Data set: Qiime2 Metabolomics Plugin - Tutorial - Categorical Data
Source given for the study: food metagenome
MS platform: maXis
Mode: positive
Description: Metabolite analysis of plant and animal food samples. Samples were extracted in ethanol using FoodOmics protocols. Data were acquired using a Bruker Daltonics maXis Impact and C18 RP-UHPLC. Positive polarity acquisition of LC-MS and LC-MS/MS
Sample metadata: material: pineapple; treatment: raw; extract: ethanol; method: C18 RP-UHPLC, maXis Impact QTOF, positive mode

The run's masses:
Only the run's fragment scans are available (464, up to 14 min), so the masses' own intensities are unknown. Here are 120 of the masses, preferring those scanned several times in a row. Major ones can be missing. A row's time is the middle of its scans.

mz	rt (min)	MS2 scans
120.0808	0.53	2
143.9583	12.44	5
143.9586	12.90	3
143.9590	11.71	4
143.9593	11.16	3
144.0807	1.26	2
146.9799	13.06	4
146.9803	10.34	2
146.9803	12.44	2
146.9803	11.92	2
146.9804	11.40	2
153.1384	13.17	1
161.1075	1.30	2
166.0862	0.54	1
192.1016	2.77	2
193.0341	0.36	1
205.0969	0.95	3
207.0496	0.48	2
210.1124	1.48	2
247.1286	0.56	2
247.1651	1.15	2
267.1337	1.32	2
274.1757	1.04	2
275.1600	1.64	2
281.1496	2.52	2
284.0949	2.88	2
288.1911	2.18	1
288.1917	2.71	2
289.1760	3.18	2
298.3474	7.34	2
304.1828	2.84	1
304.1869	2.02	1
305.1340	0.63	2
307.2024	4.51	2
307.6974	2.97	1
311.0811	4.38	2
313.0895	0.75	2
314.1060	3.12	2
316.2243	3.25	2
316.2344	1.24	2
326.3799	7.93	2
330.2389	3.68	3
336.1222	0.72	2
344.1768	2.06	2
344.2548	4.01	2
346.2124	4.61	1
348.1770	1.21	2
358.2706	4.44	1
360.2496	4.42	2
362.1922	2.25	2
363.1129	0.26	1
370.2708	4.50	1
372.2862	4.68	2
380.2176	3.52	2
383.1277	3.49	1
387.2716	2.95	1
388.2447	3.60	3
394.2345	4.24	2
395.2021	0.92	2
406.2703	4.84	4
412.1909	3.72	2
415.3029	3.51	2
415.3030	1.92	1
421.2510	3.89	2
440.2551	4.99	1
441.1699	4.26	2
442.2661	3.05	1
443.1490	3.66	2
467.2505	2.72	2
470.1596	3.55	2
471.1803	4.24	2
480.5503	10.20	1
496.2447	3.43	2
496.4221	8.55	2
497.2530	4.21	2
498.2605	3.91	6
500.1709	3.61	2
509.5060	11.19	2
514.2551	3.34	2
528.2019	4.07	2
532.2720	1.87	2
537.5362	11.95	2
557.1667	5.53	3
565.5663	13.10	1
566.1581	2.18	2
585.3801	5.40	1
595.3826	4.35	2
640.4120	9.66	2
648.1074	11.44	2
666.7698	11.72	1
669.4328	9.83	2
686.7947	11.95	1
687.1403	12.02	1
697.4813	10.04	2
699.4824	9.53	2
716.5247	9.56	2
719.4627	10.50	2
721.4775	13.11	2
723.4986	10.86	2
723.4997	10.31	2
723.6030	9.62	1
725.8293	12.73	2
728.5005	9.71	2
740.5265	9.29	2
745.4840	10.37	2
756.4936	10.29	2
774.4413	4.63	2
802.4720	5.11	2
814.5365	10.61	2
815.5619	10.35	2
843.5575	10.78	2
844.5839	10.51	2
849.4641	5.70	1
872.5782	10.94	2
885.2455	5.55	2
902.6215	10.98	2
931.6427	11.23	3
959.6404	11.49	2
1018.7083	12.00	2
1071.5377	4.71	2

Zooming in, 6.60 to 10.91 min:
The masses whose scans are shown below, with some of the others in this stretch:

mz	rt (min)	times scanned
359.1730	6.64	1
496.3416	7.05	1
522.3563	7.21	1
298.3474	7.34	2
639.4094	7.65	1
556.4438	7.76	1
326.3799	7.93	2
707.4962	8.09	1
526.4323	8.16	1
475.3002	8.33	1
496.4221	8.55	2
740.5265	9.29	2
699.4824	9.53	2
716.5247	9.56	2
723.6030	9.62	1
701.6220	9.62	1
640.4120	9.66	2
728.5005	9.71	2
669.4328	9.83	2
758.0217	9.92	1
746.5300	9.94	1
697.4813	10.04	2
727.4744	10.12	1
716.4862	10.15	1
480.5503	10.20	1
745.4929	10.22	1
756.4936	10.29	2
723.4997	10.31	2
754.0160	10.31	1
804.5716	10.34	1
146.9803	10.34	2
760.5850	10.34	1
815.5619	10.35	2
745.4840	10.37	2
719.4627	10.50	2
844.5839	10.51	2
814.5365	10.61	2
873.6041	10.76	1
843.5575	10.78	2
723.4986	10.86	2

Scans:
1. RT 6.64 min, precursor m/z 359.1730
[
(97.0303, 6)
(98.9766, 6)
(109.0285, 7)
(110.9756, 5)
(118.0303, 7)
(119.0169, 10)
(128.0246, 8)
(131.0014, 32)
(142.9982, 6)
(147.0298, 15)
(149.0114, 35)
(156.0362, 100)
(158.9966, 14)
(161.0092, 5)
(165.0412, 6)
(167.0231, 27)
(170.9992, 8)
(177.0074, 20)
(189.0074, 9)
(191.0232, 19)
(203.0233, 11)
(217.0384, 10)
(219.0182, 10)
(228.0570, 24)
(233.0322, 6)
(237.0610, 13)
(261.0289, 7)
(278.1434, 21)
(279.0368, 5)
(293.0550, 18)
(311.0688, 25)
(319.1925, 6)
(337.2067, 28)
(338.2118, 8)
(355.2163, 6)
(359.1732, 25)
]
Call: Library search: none. No confident formula. By mass alone: 165.0412 C6H5N4O2+, 142.9982 C5H3O5+, 109.0285 C6H5O2+.

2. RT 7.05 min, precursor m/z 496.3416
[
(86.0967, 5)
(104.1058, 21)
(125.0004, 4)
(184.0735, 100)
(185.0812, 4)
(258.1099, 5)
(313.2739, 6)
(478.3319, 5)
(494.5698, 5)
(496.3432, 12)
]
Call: [M+H]+ of LPC 16:0, C24H50NO7P (rule-based lipid annotation).
Assigned peaks:
- 86.0967 = C5H12N+
- 125.0004 = C2H6O4P+
- 184.0735 = C5H15NO4P+
- 258.1099 = C8H21NO6P+
- 313.2739 = C19H37O3+
- 496.3432 = C24H51NO7P+ precursor

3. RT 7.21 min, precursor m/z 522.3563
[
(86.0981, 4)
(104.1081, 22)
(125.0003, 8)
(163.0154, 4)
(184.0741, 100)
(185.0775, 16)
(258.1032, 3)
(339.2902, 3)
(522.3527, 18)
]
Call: Level 3: LPC 18:1 | C26H52NO7P | [M+H]+.
Assigned peaks:
- 104.1081 = C5H14NO+
- 125.0003 = C2H6O4P+
- 163.0154 = C5H8O4P+
- 184.0741 = C5H15NO4P+
- 522.3527 = C26H53NO7P+ precursor

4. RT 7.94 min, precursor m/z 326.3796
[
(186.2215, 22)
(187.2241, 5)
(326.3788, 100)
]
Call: Didecyl-dimethylammonium, CCCCCCCCCC[N+](C)(C)CCCCCCCCCC or a close isomer (C22H48N, [M]+). Estimated probability 0.96. Likely class: Organonitrogen compounds.
Assigned peaks:
- 186.2215 = C12H28N+
- 326.3788 = C22H48N+ precursor

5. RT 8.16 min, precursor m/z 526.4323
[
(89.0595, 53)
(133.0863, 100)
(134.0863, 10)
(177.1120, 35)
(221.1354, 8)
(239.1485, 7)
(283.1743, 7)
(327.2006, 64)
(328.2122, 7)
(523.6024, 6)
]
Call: Likely formula C27H56O8 ([M+NH4]+, ion C27H60NO8+). Estimated probability 0.98. Likely class: Organooxygen compounds.
Structure candidates for C27H56O8 [M+NH4]+, most likely first:
- CCCCCCCCCCCCCOCCOCCOCCOCCOCCOCCOCCO: 0.19
- CCCCCCCCCCCC(C)OCCOCCOCCOCCOCCOCCOCCO (in silico): 0.10
- none of these: 0.71
Assigned peaks:
- 239.1485 = C10H23O6+
- 283.1743 = C12H27O7+
- 327.2006 = C14H31O8+

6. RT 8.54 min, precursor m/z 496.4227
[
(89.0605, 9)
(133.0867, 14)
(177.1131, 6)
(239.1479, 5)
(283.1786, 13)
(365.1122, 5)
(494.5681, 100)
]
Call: Ion formula probably C26H58NO7+. Some main peaks are unassigned, so the spectrum may be mixed.

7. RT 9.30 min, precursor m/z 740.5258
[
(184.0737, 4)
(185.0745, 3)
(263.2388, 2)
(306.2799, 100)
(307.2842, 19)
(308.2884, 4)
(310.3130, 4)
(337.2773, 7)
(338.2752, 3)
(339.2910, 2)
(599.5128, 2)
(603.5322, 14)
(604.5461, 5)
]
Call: Tentatively LNAPE 18:2/N-18:2, CCCCCC=CCC=CCCCCCCCC(=O)NCCOP(=O)(O)OCC(O)COC(=O)CCCCCCCC=CCC=CCCCCC or a related isomer (C41H74NO8P, [M+H]+). Estimated probability 0.55. Likely class: Glycerophospholipids.
Assigned peaks:
- 306.2799 = C20H36NO+

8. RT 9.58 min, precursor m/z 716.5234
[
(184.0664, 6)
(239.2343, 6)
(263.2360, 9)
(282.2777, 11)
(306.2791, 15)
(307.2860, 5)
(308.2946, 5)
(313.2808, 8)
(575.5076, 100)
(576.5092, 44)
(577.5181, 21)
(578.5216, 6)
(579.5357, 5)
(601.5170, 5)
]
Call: [M+H]+ of PE 34:2, C39H74NO8P (rule-based lipid annotation).
Assigned peaks:
- 306.2791 = C20H36NO+
- 308.2946 = C20H38NO+
- 577.5181 = C37H69O4+
- 579.5357 = C37H71O4+

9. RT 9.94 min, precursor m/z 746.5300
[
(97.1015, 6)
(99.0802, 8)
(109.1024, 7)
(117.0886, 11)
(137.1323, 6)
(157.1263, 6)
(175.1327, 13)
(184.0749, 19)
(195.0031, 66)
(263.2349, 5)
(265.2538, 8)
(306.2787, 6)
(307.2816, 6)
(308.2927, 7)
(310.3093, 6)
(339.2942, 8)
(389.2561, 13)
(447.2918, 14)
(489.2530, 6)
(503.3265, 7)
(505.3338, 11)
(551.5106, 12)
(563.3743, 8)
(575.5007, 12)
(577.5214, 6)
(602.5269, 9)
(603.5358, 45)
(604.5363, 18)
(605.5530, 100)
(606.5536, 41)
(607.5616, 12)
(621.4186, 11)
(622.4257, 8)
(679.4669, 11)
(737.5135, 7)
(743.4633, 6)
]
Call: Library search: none. No confident formula. By mass alone: 137.1323 C10H17+, 99.0802 C6H11O+, 97.1015 C7H13+.

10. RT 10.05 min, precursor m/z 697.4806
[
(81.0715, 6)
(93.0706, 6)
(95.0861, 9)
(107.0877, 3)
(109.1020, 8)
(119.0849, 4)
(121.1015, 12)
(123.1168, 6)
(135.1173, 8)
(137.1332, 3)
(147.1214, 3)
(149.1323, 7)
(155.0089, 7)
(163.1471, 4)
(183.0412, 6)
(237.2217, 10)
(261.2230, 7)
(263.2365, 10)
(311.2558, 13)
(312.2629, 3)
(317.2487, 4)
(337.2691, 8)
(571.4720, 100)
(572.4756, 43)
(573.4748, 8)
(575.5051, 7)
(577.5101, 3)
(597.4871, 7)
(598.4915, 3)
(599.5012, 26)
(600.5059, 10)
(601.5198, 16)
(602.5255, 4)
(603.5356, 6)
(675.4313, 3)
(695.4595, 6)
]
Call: Likely formula C39H69O8P ([M+H]+, ion C39H70O8P+). Estimated probability 0.85.
Assigned peaks:
- 93.0706 = C7H9+
- 95.0861 = C7H11+
- 109.1020 = C8H13+
- 121.1015 = C9H13+
- 123.1168 = C9H15+
- 135.1173 = C10H15+
- 149.1323 = C11H17+
- 183.0412 = C5H12O5P+
- 237.2217 = C16H29O+
- 263.2365 = C18H31O+
- 571.4720 = C37H63O4+
- 575.5051 = C37H67O4+
- 597.4871 = C39H65O4+
- 601.5198 = C39H69O4+ loss of HO4P

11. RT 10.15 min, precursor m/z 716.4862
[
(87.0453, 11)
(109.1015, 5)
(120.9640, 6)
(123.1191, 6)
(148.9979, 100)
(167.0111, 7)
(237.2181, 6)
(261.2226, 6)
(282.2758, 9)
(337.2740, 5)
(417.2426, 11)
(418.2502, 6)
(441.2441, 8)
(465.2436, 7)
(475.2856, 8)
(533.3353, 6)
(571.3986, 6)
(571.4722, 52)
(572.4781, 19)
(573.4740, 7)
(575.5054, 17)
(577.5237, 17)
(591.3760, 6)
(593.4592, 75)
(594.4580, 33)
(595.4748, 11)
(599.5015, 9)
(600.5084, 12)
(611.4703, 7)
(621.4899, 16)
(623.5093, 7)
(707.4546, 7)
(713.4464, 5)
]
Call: Ion formula probably C38H71NO9P+.

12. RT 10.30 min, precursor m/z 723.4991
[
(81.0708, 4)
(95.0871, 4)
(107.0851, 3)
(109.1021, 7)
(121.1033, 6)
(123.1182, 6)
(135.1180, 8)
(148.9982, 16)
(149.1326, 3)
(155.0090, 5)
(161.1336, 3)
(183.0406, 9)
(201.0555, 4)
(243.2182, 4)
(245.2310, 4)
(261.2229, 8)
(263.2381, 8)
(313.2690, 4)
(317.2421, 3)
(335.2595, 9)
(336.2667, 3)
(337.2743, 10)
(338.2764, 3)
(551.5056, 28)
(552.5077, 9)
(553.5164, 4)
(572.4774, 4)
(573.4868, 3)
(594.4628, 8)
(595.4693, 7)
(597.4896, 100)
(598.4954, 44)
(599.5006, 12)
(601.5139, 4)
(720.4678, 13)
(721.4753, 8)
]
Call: Likely formula C41H71O8P ([M+H]+, ion C41H72O8P+). Estimated probability 0.82. Likely class: Glycerophospholipids. A better scan would help confirm this.
Structure candidates for C41H71O8P [M+H]+, most likely first:
- CCC=CCC=CCC=CCCCCCCCC(=O)OC(COC(=O)CCCCCCCC=CCC=CCCCCC)COP(=O)(O)OCC: 0.40
- CCC=CCC=CCC=CCCCCCCCCCC(=O)OC(COC(=O)CCCCCCCC=CCC=CCCC)COP(=O)(O)OCC: 0.06
- none of these: 0.54
Assigned peaks:
- 109.1021 = C8H13+
- 201.0555 = C12H9O3+
- 263.2381 = C18H31O+
- 335.2595 = C21H35O3+
- 337.2743 = C21H37O3+
- 551.5056 = C35H67O4+
- 597.4896 = C39H65O4+

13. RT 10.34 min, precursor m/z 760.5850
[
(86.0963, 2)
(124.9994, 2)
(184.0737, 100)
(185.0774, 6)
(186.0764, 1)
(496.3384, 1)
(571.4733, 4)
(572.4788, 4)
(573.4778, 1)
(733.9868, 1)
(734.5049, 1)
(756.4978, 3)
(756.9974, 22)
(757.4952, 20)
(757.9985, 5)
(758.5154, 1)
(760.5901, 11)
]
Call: PC 34:1, C42H82NO8P, [M+H]+; phosphatidylcholine by its class-specific fragments.
Assigned peaks:
- 184.0737 = C5H15NO4P+
- 760.5901 = C42H83NO8P+ precursor

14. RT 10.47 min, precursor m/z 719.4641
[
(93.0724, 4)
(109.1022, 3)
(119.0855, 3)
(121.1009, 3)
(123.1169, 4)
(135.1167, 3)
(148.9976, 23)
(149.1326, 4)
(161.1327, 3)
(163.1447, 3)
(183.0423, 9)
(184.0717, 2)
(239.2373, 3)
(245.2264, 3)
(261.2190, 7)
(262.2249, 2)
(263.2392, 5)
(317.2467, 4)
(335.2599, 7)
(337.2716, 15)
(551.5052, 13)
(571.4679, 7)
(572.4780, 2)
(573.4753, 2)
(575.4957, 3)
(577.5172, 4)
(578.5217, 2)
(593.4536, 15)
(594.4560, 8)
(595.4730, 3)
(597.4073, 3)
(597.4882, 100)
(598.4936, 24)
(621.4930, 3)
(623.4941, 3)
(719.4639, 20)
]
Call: Ion formula probably C39H69NaO8P+.

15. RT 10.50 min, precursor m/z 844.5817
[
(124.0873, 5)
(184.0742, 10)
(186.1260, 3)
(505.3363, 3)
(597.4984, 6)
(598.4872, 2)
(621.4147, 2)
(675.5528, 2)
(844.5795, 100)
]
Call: Ion formula probably C47H84NNaO8P+. Estimated probability 0.55.
Assigned peaks:
- 186.1260 = C11H17NNa+
- 597.4984 = C34H71NaO4P+
- 844.5795 = C47H84NNaO8P+ precursor

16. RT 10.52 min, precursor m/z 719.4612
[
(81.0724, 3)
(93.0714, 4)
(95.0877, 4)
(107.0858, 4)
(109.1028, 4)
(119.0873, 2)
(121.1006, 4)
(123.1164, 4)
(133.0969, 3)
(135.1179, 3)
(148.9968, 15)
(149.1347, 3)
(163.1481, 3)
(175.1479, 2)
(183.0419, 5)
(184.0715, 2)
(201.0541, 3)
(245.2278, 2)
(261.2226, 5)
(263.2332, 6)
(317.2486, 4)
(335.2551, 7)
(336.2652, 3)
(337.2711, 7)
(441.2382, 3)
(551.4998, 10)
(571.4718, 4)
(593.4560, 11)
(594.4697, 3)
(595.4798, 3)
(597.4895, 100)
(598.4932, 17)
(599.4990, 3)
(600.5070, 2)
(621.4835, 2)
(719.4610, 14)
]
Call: Ion formula probably C39H69NaO8P+.

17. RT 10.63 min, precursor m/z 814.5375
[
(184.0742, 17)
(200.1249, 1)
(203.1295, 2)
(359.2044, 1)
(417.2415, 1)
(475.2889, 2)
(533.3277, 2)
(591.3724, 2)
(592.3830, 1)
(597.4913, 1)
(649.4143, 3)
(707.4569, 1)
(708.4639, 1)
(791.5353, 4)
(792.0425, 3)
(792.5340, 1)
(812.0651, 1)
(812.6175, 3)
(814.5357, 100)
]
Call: Precursor ion composition C47H77NO8P+; no structure assigned.
Assigned peaks:
- 184.0742 = C5H15NO4P+
- 533.3277 = C34H45O5+
- 814.5357 = C47H77NO8P+ precursor

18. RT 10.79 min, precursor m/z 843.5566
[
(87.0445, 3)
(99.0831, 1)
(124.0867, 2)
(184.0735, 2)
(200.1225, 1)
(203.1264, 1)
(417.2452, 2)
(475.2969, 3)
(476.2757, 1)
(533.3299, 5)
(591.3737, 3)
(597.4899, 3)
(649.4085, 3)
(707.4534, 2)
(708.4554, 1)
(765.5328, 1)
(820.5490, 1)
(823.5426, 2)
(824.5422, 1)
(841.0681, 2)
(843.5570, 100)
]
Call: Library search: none. No confident formula. By mass alone: 124.0867 C6H10N3+, 87.0445 C4H7O2+.

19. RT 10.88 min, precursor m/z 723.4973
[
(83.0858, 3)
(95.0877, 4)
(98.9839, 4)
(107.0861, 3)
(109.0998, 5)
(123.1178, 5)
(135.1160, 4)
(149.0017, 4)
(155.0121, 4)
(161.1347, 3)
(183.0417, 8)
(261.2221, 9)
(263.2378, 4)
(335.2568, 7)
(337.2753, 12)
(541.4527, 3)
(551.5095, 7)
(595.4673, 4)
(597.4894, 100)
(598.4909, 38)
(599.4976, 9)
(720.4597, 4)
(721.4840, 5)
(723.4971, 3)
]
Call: Ion formula probably C41H72O8P+. The call may need more than this one scan. Estimated probability 0.60.
Structure candidates for C41H71O8P [M+H]+, most likely first:
- CCC=CCC=CCC=CCCCCCCCC(=O)OC(COC(=O)CCCCCCCC=CCC=CCCCCC)COP(=O)(O)OCC: 0.17
- none of these: 0.83
Assigned peaks:
- 123.1178 = C9H15+
- 183.0417 = C5H12O5P+
- 261.2221 = C18H29O+
- 263.2378 = C18H31O+
- 597.4894 = C39H65O4+
- 723.4971 = C41H72O8P+ precursor

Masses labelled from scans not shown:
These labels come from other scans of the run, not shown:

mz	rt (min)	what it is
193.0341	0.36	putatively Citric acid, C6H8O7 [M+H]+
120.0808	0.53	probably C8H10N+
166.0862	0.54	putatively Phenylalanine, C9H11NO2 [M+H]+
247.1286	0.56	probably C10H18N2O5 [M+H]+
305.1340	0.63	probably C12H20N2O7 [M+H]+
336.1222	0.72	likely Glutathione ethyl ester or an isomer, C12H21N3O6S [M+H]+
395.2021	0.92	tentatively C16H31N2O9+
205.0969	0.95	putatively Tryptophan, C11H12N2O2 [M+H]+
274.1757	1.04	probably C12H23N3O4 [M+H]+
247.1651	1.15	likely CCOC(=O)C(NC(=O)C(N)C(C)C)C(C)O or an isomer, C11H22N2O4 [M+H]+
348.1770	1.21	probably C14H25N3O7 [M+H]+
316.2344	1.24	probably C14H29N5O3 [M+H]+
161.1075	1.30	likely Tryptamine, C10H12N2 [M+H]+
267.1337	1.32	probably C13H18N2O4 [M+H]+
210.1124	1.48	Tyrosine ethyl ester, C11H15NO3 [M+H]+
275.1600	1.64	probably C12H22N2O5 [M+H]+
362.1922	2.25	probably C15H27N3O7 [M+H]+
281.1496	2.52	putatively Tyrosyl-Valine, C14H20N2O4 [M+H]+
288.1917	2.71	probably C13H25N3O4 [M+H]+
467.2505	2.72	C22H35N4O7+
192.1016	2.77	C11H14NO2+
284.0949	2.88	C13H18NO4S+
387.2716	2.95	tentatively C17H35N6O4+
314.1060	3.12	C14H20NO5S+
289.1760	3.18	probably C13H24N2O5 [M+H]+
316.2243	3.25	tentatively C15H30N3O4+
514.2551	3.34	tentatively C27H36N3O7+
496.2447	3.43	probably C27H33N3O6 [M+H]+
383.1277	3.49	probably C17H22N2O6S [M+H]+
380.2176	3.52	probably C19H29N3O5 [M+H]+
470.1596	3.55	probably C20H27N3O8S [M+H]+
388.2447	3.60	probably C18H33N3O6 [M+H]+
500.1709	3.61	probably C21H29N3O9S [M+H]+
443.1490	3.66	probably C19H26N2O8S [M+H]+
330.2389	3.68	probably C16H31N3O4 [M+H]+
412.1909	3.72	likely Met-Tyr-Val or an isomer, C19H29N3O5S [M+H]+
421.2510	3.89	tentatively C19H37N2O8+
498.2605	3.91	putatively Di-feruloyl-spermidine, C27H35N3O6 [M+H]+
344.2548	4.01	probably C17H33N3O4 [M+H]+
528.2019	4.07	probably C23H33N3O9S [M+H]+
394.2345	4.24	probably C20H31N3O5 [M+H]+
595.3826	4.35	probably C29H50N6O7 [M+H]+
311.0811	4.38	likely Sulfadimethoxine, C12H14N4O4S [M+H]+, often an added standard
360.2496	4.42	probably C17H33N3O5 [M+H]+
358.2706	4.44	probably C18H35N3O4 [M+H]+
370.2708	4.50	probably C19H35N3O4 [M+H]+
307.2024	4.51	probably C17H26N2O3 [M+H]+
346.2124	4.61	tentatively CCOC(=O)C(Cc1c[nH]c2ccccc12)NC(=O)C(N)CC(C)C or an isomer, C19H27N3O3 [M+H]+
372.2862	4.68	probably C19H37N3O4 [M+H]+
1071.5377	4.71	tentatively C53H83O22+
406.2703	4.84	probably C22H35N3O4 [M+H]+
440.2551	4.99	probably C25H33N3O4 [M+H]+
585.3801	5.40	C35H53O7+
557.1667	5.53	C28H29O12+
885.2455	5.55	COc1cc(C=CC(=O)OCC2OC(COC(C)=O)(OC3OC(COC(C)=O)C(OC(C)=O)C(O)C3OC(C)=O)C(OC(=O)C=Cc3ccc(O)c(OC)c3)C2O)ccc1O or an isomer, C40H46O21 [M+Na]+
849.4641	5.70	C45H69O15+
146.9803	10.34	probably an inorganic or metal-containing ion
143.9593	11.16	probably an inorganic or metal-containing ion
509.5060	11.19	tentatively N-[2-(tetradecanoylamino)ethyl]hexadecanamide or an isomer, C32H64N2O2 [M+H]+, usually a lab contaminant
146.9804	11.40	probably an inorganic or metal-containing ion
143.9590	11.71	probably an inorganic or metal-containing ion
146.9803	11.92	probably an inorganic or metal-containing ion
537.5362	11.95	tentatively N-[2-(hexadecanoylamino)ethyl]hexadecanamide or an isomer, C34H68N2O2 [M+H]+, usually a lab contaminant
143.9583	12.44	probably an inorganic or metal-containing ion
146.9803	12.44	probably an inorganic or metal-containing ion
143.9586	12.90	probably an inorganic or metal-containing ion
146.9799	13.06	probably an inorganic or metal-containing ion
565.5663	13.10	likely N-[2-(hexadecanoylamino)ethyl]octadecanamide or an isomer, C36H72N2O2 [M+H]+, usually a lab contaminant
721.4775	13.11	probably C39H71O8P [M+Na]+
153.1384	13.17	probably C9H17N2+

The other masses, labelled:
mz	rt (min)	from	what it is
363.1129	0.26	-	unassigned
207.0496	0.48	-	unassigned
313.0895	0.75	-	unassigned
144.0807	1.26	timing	probably [M+H-NH3]+ of the molecule that gives 161.1075 (likely Tryptamine)
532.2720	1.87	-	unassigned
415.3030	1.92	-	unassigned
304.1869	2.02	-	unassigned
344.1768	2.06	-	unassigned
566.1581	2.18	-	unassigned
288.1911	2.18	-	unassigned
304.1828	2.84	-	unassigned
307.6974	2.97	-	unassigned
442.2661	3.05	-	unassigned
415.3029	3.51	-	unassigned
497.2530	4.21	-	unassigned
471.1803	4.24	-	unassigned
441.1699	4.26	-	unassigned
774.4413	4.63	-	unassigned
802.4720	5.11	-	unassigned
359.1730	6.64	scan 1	unassigned
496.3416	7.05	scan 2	LPC 16:0, C24H50NO7P [M+H]+
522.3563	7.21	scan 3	LPC 18:1, C26H52NO7P [M+H]+
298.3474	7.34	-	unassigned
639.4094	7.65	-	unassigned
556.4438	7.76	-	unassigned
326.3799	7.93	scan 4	Didecyl-dimethylammonium or an isomer, C22H48N [M]+, usually a lab contaminant
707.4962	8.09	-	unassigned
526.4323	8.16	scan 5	probably C27H56O8 [M+NH4]+
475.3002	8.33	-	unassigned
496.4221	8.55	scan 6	tentatively C26H58NO7+ (the spectrum may be mixed)
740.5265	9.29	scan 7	tentatively LNAPE 18:2/N-18:2 or an isomer, C41H74NO8P [M+H]+
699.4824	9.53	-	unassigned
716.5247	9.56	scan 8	PE 34:2, C39H74NO8P [M+H]+
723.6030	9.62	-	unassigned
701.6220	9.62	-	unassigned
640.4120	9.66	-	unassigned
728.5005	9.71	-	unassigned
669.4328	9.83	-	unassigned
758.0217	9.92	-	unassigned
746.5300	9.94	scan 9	unassigned
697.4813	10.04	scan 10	probably C39H69O8P [M+H]+
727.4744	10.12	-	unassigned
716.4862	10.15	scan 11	tentatively C38H71NO9P+
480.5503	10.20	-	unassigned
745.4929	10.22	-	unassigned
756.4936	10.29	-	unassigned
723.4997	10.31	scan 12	probably C41H71O8P [M+H]+
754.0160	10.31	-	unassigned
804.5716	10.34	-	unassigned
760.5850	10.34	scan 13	PC 34:1, C42H82NO8P [M+H]+
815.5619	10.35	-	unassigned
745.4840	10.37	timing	probably [M+Na]+ of the molecule that gives 723.4997 (C41H71O8P)
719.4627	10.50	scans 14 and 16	tentatively C39H69NaO8P+
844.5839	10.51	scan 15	tentatively C47H84NNaO8P+
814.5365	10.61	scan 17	C47H77NO8P+
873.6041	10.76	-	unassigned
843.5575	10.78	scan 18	unassigned
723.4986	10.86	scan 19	tentatively C41H72O8P+
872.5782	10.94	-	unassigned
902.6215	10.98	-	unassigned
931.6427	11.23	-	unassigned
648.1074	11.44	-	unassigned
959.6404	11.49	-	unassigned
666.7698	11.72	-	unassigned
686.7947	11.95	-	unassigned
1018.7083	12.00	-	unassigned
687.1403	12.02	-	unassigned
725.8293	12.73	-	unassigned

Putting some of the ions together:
- At 1.30 min, 2 masses probably come from one molecule, likely Tryptamine (C10H12N2): 161.1075 [M+H]+ and 144.0807 [M+H-NH3]+.
- At 10.31 min, 2 masses probably come from one molecule, C41H71O8P: 723.4997 [M+H]+ and 745.4840 [M+Na]+.